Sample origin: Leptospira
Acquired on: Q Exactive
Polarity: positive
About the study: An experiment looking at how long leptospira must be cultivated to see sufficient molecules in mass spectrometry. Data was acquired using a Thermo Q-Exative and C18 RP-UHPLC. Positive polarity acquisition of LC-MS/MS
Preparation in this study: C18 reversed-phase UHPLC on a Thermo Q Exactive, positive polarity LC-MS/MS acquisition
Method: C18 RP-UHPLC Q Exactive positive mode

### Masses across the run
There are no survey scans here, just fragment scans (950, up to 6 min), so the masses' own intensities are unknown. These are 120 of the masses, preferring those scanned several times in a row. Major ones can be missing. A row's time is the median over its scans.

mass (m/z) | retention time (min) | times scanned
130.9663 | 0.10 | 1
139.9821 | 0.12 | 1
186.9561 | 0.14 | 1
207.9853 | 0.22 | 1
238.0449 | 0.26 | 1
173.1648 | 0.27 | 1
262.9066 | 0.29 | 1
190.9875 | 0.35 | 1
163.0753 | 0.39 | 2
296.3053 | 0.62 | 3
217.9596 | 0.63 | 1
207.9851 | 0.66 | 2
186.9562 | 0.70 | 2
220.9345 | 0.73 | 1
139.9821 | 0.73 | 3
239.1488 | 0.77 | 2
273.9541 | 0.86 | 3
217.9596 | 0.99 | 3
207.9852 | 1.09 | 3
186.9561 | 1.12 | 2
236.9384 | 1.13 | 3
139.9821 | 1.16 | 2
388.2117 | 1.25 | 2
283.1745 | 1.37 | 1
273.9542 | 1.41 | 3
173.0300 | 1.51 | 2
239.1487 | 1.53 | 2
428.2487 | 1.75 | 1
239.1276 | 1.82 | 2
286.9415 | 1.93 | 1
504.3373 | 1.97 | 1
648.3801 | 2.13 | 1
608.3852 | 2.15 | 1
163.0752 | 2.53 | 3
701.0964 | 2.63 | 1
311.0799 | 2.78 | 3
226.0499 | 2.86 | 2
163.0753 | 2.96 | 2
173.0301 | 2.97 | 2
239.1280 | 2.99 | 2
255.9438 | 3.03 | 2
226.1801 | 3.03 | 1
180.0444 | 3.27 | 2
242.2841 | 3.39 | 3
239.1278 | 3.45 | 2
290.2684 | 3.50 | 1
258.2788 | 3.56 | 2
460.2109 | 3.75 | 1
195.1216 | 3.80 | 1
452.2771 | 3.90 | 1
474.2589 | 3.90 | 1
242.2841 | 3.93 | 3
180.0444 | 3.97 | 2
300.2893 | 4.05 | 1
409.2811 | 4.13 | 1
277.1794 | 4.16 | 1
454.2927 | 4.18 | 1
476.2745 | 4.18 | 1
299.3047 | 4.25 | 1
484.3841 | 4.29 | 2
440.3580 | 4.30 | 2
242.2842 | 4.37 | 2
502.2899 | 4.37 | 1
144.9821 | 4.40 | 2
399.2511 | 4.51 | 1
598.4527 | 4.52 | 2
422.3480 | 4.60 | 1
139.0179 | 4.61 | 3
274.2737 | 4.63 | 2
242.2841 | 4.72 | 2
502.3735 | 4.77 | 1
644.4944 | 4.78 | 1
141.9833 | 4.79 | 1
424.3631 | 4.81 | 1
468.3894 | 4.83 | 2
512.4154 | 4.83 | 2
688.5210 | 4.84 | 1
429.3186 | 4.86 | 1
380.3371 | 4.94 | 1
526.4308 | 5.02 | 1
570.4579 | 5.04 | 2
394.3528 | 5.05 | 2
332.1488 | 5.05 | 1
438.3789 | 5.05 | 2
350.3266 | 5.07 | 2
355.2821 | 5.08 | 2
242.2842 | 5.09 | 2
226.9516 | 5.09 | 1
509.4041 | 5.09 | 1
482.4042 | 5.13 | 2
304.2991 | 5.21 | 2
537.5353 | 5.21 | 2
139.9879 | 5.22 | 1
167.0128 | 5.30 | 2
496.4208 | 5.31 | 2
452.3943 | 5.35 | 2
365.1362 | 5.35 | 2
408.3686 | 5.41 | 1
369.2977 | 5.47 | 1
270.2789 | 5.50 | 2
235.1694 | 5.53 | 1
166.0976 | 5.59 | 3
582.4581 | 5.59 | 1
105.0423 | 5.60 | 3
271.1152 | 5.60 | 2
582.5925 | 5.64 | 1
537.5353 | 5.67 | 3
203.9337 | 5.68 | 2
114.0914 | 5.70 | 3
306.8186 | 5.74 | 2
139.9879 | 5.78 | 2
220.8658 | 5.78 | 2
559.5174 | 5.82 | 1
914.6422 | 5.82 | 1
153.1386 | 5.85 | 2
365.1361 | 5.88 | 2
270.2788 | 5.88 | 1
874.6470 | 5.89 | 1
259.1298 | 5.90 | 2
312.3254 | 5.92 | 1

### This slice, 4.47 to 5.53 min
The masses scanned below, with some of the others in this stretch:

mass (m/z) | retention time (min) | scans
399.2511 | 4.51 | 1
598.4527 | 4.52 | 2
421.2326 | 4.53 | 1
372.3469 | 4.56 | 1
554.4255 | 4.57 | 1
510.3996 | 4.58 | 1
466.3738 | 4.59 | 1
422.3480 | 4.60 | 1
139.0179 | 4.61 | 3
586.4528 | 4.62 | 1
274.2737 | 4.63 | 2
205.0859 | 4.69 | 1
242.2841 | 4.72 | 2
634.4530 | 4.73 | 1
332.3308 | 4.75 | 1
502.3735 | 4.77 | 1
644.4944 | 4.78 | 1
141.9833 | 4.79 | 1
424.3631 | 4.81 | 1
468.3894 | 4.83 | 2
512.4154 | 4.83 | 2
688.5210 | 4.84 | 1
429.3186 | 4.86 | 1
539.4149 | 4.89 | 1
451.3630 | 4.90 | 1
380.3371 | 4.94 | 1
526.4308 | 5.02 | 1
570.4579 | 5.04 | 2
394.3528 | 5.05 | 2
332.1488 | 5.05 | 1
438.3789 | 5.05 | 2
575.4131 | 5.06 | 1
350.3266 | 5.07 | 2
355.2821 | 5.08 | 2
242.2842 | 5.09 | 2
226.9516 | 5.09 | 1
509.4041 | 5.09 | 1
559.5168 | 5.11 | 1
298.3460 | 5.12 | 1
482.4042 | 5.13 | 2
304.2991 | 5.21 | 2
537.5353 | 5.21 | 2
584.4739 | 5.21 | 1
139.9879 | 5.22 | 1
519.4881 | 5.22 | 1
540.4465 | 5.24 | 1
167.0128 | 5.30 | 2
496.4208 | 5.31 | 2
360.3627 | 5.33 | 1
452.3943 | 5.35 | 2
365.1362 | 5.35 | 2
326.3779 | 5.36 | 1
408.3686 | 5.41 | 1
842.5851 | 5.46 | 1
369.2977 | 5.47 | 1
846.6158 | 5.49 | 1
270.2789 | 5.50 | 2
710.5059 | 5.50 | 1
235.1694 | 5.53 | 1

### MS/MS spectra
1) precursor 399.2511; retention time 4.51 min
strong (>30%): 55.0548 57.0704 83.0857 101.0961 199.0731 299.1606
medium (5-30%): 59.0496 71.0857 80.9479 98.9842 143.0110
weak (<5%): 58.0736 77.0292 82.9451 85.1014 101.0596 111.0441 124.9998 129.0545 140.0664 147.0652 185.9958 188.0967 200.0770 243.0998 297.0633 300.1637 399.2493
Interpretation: Tentatively Tri(butoxyethyl)phosphate, CCCCOCCOP(=O)(OCCOCCCC)OCCOCCCC (C18H39O7P, [M+H]+). Estimated probability 0.53.
Peaks:
- 399.2493 C18H40O7P+ (precursor)
- 199.0731 C6H16O5P+
- 143.0110 C2H8O5P+
- 111.0441 C6H7O2+
- 101.0961 C6H13O+
- 98.9842 H4O4P+
- 83.0857 C6H11+
- 71.0857 C5H11+
- 59.0496 C3H7O+
- 57.0704 C4H9+
- 55.0548 C4H7+
Structure candidates for C18H39O7P [M+H]+, most likely first:
- 0.53 Tri(butoxyethyl)phosphate, CCCCOCCOP(=O)(OCCOCCCC)OCCOCCCC
- 0.47 none of these

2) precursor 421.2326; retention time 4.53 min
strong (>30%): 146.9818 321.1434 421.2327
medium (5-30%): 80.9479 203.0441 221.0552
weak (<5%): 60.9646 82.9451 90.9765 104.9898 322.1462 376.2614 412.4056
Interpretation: Comes out with scan 1, and together they fit one molecule, C18H39O7P, as [M+H]+ there and [M+Na]+ here. The ion is then C18H39NaO7P+.
Peaks:
- 421.2327 C18H39NaO7P+ (precursor)
- 321.1434 C12H27NaO6P+ loss of C6H12O
- 221.0552 C6H15NaO5P+
- 203.0441 C6H13NaO4P+
- 146.9818 C2H5NaO4P+
Structure candidates for C18H39O7P [M+Na]+, most likely first:
- 0.17 Tri(butoxyethyl)phosphate, CCCCOCCOP(=O)(OCCOCCCC)OCCOCCCC
- 0.83 none of these

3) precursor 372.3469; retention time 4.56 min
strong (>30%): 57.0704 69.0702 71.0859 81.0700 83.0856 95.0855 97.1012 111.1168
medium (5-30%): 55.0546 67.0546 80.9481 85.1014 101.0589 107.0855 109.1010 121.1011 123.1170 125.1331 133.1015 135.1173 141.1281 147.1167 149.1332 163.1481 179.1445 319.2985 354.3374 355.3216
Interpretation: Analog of FA 22:1 amide; mass difference +34.0055, +H2O2. So [M+H]+ of C22H45NO3. Treat the relationship as a lead only.
Peaks:
- 355.3216 C22H43O3+ loss of NH3
- 163.1481 C12H19+
- 149.1332 C11H17+
- 135.1173 C10H15+
- 125.1331 C9H17+
- 123.1170 C9H15+
- 121.1011 C9H13+
- 111.1168 C8H15+
- 109.1010 C8H13+
- 107.0855 C8H11+
- 101.0589 C5H9O2+
- 97.1012 C7H13+
- 95.0855 C7H11+
- 85.1014 C6H13+
- 83.0856 C6H11+
- 81.0700 C6H9+
- 71.0859 C5H11+
- 69.0702 C5H9+
- 67.0546 C5H7+
- 57.0704 C4H9+
- 55.0546 C4H7+

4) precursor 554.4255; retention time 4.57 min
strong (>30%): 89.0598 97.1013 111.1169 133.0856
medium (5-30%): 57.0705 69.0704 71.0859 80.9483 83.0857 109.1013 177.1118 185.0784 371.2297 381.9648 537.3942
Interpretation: C28H60NO9+; most likely C28H56O9 as [M+NH4]+. No structure assigned. Estimated probability 0.94.
Peaks:
- 177.1118 C8H17O4+
- 133.0856 C6H13O3+
- 111.1169 C8H15+
- 109.1013 C8H13+
- 97.1013 C7H13+
- 89.0598 C4H9O2+
- 83.0857 C6H11+
- 71.0859 C5H11+
- 69.0704 C5H9+
- 57.0705 C4H9+
Structure candidates for C28H56O9 [M+NH4]+, most likely first:
- 0.27 CCCCCCC=CCCCCOCCOCCOCCOCCOCCOCCOCCOCCO
- 0.09 OCCOCCOCCOCCOCCOCCOCCOCCOC1CCCCCCCCCCC1 (in silico)
- 0.64 none of these

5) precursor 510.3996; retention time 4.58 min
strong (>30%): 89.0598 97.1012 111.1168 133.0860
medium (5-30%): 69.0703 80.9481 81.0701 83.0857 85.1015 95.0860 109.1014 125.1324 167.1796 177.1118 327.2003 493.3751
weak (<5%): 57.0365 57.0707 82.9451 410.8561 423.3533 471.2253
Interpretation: C26H56NO8+; most likely C26H52O8 as [M+NH4]+. No structure assigned. Estimated probability 0.96.
Peaks:
- 493.3751 C26H53O8+ loss of NH3
- 177.1118 C8H17O4+
- 167.1796 C12H23+
- 133.0860 C6H13O3+
- 125.1324 C9H17+
- 111.1168 C8H15+
- 109.1014 C8H13+
- 97.1012 C7H13+
- 95.0860 C7H11+
- 89.0598 C4H9O2+
- 85.1015 C6H13+
- 83.0857 C6H11+
- 81.0701 C6H9+
- 69.0703 C5H9+
- 57.0707 C4H9+
Structure candidates for C26H52O8 [M+NH4]+, most likely first:
- 0.12 CCCCCCCCC=CCCOCCOCCOCCOCCOCCOCCOCCO (in silico)
- 0.05 2-decyl-1,4,7,10,13,16,19,22-octaoxacyclotetracosane, CCCCCCCCCCC1COCCOCCOCCOCCOCCOCCOCCO1
- 0.83 none of these

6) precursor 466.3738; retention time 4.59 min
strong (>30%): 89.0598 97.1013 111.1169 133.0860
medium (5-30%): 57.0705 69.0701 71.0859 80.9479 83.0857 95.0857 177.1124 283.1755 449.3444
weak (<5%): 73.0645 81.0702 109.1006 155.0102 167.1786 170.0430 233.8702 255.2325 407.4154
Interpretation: C24H52NO7+; most likely C24H48O7 as [M+NH4]+. No structure assigned. Estimated probability 0.95.
Peaks:
- 283.1755 C12H27O7+ loss of C12H25N
- 255.2325 C16H31O2+
- 111.1169 C8H15+
- 109.1006 C8H13+
- 97.1013 C7H13+
- 95.0857 C7H11+
- 83.0857 C6H11+
- 81.0702 C6H9+
- 71.0859 C5H11+
- 69.0701 C5H9+
- 57.0705 C4H9+
Structure candidates for C24H48O7 [M+NH4]+, most likely first:
- 0.08 CCCCCCCCCCC=COCCOCCOCCOCCOCCOCCO (in silico)
- 0.05 OCCOCCOCCOCCOCCOCCOC1CCCCCCCCCCC1 (in silico)
- 0.87 none of these

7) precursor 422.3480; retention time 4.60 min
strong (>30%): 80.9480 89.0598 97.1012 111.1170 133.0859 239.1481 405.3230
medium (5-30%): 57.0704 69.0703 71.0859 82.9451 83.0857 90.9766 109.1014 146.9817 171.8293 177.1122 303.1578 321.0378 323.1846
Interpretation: C22H48NO6+; most likely C22H44O6 as [M+NH4]+. No structure assigned. Estimated probability 0.95.
Peaks:
- 239.1481 C10H23O6+ loss of C12H25N
- 111.1170 C8H15+
- 109.1014 C8H13+
- 97.1012 C7H13+
- 83.0857 C6H11+
- 71.0859 C5H11+
- 69.0703 C5H9+
- 57.0704 C4H9+
Structure candidates for C22H44O6 [M+NH4]+, most likely first:
- 0.14 CCCCCCC=CCCCCOCCOCCOCCOCCOCCO (in silico)
- 0.86 none of these

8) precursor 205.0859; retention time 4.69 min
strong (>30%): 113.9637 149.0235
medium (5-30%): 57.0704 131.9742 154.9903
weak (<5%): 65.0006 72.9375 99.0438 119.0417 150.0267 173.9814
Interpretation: [M+H-H2O]+ of C12H14O4, probably Monobutyl phthalate, CCCCOC(=O)c1ccccc1C(=O)O. Estimated probability 0.74.
Peaks:
- 149.0235 C8H5O3+ (piece *C(=O)c1ccccc1C(=O)O)
- 57.0704 C4H9+ (piece *CCCC)
Structure candidates for C12H14O4 [M+H-H2O]+, most likely first:
- 0.74 Monobutyl phthalate, CCCCOC(=O)c1ccccc1C(=O)O
- 0.26 none of these

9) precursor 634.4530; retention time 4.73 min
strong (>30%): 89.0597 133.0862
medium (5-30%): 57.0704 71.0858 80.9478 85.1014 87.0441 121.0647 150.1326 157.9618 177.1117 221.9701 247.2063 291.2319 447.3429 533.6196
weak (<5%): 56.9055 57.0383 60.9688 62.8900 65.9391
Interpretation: C33H60O10, [M+NH4]+: Nonoxynol-9 or an isomer (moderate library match). CCCCCCCCCc1ccc(OCCOCCOCCOCCOCCOCCOCCOCCOCCO)cc1.
Peaks:
- 291.2319 C19H31O2+
- 247.2063 C17H27O+
- 177.1117 C8H17O4+
- 133.0862 C6H13O3+
- 121.0647 C8H9O+
- 89.0597 C4H9O2+
- 87.0441 C4H7O2+
- 85.1014 C6H13+
- 71.0858 C5H11+
- 57.0704 C4H9+

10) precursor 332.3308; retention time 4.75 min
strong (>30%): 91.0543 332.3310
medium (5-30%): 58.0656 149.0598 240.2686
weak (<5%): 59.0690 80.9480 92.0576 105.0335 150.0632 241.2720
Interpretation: [M]+ of C23H42N: Benzyl-dimethyl-tetradecylammonium, CCCCCCCCCCCCCC[N+](C)(C)Cc1ccccc1, or an isomer much like it. Estimated probability 0.96.
Peaks:
- 332.3310 C23H42N+ (precursor)
- 240.2686 C16H34N+ loss of C7H8
- 91.0543 C7H7+
- 58.0656 C3H8N+

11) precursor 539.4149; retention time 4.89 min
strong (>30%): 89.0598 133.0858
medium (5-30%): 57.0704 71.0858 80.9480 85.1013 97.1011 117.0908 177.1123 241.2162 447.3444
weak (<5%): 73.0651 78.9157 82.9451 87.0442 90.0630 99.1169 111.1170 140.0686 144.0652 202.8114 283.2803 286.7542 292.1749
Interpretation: [M+H]+ of C28H58O9; probably Octaethylene glycol monododecyl ether, CCCCCCCCCCCCOCCOCCOCCOCCOCCOCCOCCOCCO or a near isomer. Estimated probability 0.71. Class: Organooxygen compounds.
Peaks:
- 241.2162 C15H29O2+
- 177.1123 C8H17O4+
- 133.0858 C6H13O3+
- 117.0908 C6H13O2+
- 97.1011 C7H13+
- 89.0598 C4H9O2+
- 85.1013 C6H13+
- 71.0858 C5H11+
- 57.0704 C4H9+

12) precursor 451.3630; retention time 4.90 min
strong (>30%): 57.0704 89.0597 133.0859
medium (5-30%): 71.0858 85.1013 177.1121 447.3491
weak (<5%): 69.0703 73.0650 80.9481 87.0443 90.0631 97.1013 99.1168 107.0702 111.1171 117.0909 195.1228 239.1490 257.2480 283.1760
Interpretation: Tentatively Hexaethylene glycol monododecyl ether, CCCCCCCCCCCCOCCOCCOCCOCCOCCOCCO or a related isomer (C24H50O7, [M+H]+). Estimated probability 0.56. Class: Organooxygen compounds.
Peaks:
- 85.1013 C6H13+
- 73.0650 C4H9O+
- 71.0858 C5H11+
- 57.0704 C4H9+

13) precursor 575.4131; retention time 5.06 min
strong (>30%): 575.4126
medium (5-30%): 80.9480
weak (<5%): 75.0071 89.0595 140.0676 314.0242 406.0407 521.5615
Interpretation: Ion formula C29H60NaO9+; adduct and structure open. This ion alone may not settle the call.

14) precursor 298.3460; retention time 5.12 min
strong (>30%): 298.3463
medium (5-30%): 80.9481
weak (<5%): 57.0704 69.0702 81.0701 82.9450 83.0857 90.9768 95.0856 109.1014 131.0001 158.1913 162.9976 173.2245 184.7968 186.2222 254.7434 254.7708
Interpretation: Small ions: 95.0856 C7H11+, 83.0857 C6H11+, 81.0701 C6H9+, 69.0702 C5H9+, 57.0704 C4H9+. No confident formula. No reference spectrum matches.

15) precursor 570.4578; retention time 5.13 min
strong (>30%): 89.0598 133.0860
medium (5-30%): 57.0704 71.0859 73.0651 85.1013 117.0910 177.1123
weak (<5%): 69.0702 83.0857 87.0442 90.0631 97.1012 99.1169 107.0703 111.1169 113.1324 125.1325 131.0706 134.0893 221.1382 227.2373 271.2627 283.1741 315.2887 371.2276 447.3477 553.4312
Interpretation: Tentatively CCCCCCCCCCCCCOCCOCCOCCOCCOCCOCCOCCOCCO or a related isomer (C29H60O9, [M+NH4]+). Estimated probability 0.52. Class: Organooxygen compounds.
Peaks:
- 271.2627 C17H35O2+
- 177.1123 C8H17O4+
- 133.0860 C6H13O3+
- 117.0910 C6H13O2+
- 97.1012 C7H13+
- 89.0598 C4H9O2+
- 87.0442 C4H7O2+
- 85.1013 C6H13+
- 73.0651 C4H9O+
- 71.0859 C5H11+
- 57.0704 C4H9+
Structure candidates for C29H60O9 [M+NH4]+, most likely first:
- 0.41 CCCCCCCCCCCCCOCCOCCOCCOCCOCCOCCOCCOCCO
- 0.10 CC(C)CCCCCCCCCCOCCOCCOCCOCCOCCOCCOCCOCCO
- 0.49 none of these

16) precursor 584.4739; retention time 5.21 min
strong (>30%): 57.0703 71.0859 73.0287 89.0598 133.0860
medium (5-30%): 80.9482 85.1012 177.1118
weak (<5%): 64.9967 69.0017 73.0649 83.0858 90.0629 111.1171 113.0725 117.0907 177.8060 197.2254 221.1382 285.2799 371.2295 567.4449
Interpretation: Tentatively CCCCCCCCCCCCCCOCCOCCOCCOCCOCCOCCOCCOCCO or a related isomer (C30H62O9, [M+NH4]+). Estimated probability 0.59.
Peaks:
- 177.1118 C8H17O4+
- 133.0860 C6H13O3+
- 89.0598 C4H9O2+
- 85.1012 C6H13+
- 73.0287 C3H5O2+
- 71.0859 C5H11+
- 57.0703 C4H9+

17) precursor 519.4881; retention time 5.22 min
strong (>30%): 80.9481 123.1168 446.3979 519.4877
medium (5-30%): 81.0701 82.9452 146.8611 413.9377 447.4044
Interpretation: C33H63N2O2+; most likely C33H62N2O2 as [M+H]+. No structure assigned. Estimated probability 0.75.
Peaks:
- 519.4877 C33H63N2O2+ (precursor)
- 446.3979 C29H52NO2+ loss of C4H11N
- 123.1168 C9H15+
- 81.0701 C6H9+
Structure candidates for C33H62N2O2 [M+H]+, most likely first:
- 0.19 CCCCCCCCCCCCCCCCCCCCC1CC(=O)N(C2CC(C)(C)NC(C)(C)C2)C1=O (in silico)
- 0.81 none of these

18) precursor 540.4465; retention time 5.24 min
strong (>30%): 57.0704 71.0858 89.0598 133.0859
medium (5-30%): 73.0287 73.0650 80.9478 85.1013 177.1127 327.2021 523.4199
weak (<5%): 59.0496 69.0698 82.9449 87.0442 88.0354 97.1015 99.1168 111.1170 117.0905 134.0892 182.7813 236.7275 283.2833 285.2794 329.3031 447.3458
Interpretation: Tentatively CCCCCCCCCCCCCCOCCOCCOCCOCCOCCOCCOCCO or a related isomer (C28H58O8, [M+NH4]+). Estimated probability 0.60. Class: Organooxygen compounds.
Peaks:
- 523.4199 C28H59O8+ loss of NH3
- 327.2021 C14H31O8+
- 85.1013 C6H13+
- 73.0650 C4H9O+
- 73.0287 C3H5O2+
- 71.0858 C5H11+
- 57.0704 C4H9+

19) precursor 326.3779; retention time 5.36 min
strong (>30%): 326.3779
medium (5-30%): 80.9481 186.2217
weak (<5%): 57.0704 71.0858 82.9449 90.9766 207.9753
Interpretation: Ion formula probably C22H48N+.

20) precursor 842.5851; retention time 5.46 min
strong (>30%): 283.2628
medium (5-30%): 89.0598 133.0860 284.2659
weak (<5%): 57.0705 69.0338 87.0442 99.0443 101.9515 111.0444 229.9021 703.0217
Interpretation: Small ions: 133.0860 C6H13O3+, 89.0598 C4H9O2+. No confident formula. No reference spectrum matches.

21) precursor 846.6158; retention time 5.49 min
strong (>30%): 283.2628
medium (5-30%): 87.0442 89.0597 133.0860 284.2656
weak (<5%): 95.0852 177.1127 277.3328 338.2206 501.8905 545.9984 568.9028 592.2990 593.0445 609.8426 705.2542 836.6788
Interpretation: [M+NH4]+ of C42H84O15; probably CCCCCCCCCCCCCCCC(=O)OCCOCCOCCOCCOCCOCCOCCOCCOCCOCCOCCOCCOCCO or a near isomer. Estimated probability 0.74.
Peaks:
- 283.2628 C18H35O2+
- 133.0860 C6H13O3+
- 89.0597 C4H9O2+
- 87.0442 C4H7O2+

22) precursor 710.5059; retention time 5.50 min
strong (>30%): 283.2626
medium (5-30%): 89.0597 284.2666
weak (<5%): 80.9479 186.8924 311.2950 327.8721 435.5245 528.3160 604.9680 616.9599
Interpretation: Small ions: 89.0597 C4H9O2+. Ranked ion formulas (unconfirmed): C36H72NO12+ 0.09. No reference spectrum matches.

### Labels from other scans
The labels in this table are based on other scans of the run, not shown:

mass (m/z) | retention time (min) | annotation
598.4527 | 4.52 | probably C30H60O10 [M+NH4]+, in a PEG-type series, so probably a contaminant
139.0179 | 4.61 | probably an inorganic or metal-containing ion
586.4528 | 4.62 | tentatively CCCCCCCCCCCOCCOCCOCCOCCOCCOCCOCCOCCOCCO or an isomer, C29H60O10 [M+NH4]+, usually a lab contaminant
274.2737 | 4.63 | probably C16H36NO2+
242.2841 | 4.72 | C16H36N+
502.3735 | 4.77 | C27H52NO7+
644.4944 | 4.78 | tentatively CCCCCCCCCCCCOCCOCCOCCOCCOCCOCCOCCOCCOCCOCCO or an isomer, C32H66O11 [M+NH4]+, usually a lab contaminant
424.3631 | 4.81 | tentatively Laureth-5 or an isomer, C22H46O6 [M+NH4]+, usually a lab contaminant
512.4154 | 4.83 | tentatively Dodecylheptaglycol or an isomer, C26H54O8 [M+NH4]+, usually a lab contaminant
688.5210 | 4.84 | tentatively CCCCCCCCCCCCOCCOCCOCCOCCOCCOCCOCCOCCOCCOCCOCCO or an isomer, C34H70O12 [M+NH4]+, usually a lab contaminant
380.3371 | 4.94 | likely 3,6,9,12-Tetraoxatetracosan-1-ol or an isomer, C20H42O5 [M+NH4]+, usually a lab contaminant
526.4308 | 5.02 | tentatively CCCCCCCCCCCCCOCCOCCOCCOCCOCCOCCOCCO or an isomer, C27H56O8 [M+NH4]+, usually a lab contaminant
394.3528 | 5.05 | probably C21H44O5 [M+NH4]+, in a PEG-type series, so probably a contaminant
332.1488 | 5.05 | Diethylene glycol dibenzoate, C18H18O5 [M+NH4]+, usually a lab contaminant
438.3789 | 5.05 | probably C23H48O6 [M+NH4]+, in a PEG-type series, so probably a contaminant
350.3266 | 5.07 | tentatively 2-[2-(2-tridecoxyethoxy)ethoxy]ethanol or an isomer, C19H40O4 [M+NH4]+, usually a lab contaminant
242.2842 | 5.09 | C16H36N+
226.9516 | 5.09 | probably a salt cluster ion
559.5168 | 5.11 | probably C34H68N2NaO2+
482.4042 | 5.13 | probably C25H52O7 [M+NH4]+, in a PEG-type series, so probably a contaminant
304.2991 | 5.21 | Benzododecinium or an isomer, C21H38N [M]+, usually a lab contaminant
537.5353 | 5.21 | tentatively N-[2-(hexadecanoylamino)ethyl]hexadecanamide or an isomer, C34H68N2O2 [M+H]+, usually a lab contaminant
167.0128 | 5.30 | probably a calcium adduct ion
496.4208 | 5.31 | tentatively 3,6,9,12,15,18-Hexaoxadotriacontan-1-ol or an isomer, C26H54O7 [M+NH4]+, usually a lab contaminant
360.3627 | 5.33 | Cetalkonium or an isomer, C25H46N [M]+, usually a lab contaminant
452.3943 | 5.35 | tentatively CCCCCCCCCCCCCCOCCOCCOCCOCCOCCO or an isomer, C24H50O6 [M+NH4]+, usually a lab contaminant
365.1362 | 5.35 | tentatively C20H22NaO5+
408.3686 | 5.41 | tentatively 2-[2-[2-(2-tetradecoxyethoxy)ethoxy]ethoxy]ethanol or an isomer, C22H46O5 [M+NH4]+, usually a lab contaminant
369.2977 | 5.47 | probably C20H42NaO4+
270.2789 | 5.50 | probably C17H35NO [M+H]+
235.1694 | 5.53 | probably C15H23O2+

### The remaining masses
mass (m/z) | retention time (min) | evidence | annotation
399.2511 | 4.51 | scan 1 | tentatively Tri(butoxyethyl)phosphate, C18H39O7P [M+H]+, usually a lab contaminant
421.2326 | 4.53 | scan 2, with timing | probably [M+Na]+ of the molecule that gives 399.2511 (tentatively Tri(butoxyethyl)phosphate), usually a lab contaminant
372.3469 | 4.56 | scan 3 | probably C22H45NO3 [M+H]+
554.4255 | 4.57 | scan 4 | probably C28H56O9 [M+NH4]+, in a PEG-type series, so probably a contaminant
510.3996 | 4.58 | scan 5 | probably C26H52O8 [M+NH4]+, in a PEG-type series, so probably a contaminant
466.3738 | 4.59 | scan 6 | probably C24H48O7 [M+NH4]+, in a PEG-type series, so probably a contaminant
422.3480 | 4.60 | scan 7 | probably C22H44O6 [M+NH4]+, in a PEG-type series, so probably a contaminant
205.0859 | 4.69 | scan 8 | likely Monobutyl phthalate, C12H14O4 [M+H-H2O]+, usually a lab contaminant
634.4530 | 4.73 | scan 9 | tentatively Nonoxynol-9 or an isomer, C33H60O10 [M+NH4]+, usually a lab contaminant
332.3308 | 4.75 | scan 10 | Benzyl-dimethyl-tetradecylammonium or an isomer, C23H42N [M]+, usually a lab contaminant
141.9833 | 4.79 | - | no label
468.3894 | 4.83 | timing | probably [M+NH4]+ of the molecule that gives 451.3630 (tentatively Hexaethylene glycol monododecyl ether or an isomer), usually a lab contaminant
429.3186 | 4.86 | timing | probably [M+Na]+ of the molecule that gives 424.3631 (tentatively Laureth-5 or an isomer), usually a lab contaminant
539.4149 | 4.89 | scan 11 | likely Octaethylene glycol monododecyl ether or an isomer, C28H58O9 [M+H]+, usually a lab contaminant
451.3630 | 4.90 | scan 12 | tentatively Hexaethylene glycol monododecyl ether or an isomer, C24H50O7 [M+H]+, usually a lab contaminant
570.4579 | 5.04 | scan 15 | tentatively CCCCCCCCCCCCCOCCOCCOCCOCCOCCOCCOCCOCCO or an isomer, C29H60O9 [M+NH4]+, usually a lab contaminant
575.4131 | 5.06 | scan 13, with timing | probably [M+Na]+ of the molecule that gives 570.4579 (tentatively CCCCCCCCCCCCCOCCOCCOCCOCCOCCOCCOCCOCCO or an isomer), usually a lab contaminant
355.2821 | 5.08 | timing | probably [M+Na]+ of the molecule that gives 350.3266 (tentatively 2-[2-(2-tridecoxyethoxy)ethoxy]ethanol or an isomer), usually a lab contaminant
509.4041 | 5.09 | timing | probably [M+H]+ of the molecule that gives 526.4308 (tentatively CCCCCCCCCCCCCOCCOCCOCCOCCOCCOCCOCCO or an isomer), usually a lab contaminant
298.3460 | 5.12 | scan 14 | no label
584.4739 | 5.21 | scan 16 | tentatively CCCCCCCCCCCCCCOCCOCCOCCOCCOCCOCCOCCOCCO or an isomer, C30H62O9 [M+NH4]+, usually a lab contaminant
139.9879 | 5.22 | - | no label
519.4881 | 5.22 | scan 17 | probably C33H62N2O2 [M+H]+
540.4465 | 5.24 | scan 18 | tentatively CCCCCCCCCCCCCCOCCOCCOCCOCCOCCOCCOCCO or an isomer, C28H58O8 [M+NH4]+, usually a lab contaminant
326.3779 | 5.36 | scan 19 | tentatively C22H48N+
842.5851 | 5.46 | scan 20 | no label
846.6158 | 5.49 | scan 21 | likely CCCCCCCCCCCCCCCC(=O)OCCOCCOCCOCCOCCOCCOCCOCCOCCOCCOCCOCCOCCO or an isomer, C42H84O15 [M+NH4]+, usually a lab contaminant
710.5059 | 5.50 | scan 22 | no label

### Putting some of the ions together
- At 4.51 min, 2 masses probably come from one molecule, tentatively Tri(butoxyethyl)phosphate (C18H39O7P), usually a lab contaminant: 399.2511 [M+H]+ and 421.2326 [M+Na]+.
- At 4.81 min, 2 masses probably come from one molecule, tentatively Laureth-5 or an isomer (C22H46O6), usually a lab contaminant: 424.3631 [M+NH4]+ and 429.3186 [M+Na]+.
- At 4.90 min, 2 masses probably come from one molecule, tentatively Hexaethylene glycol monododecyl ether or an isomer (C24H50O7), usually a lab contaminant: 451.3630 [M+H]+ and 468.3894 [M+NH4]+.
- At 5.02 min, 2 masses probably come from one molecule, tentatively CCCCCCCCCCCCCOCCOCCOCCOCCOCCOCCOCCO or an isomer (C27H56O8), usually a lab contaminant: 526.4308 [M+NH4]+ and 509.4041 [M+H]+.
- At 5.04 min, 2 masses probably come from one molecule, tentatively CCCCCCCCCCCCCOCCOCCOCCOCCOCCOCCOCCOCCO or an isomer (C29H60O9), usually a lab contaminant: 570.4579 [M+NH4]+ and 575.4131 [M+Na]+.
- At 5.07 min, 2 masses probably come from one molecule, tentatively 2-[2-(2-tridecoxyethoxy)ethoxy]ethanol or an isomer (C19H40O4), usually a lab contaminant: 350.3266 [M+NH4]+ and 355.2821 [M+Na]+.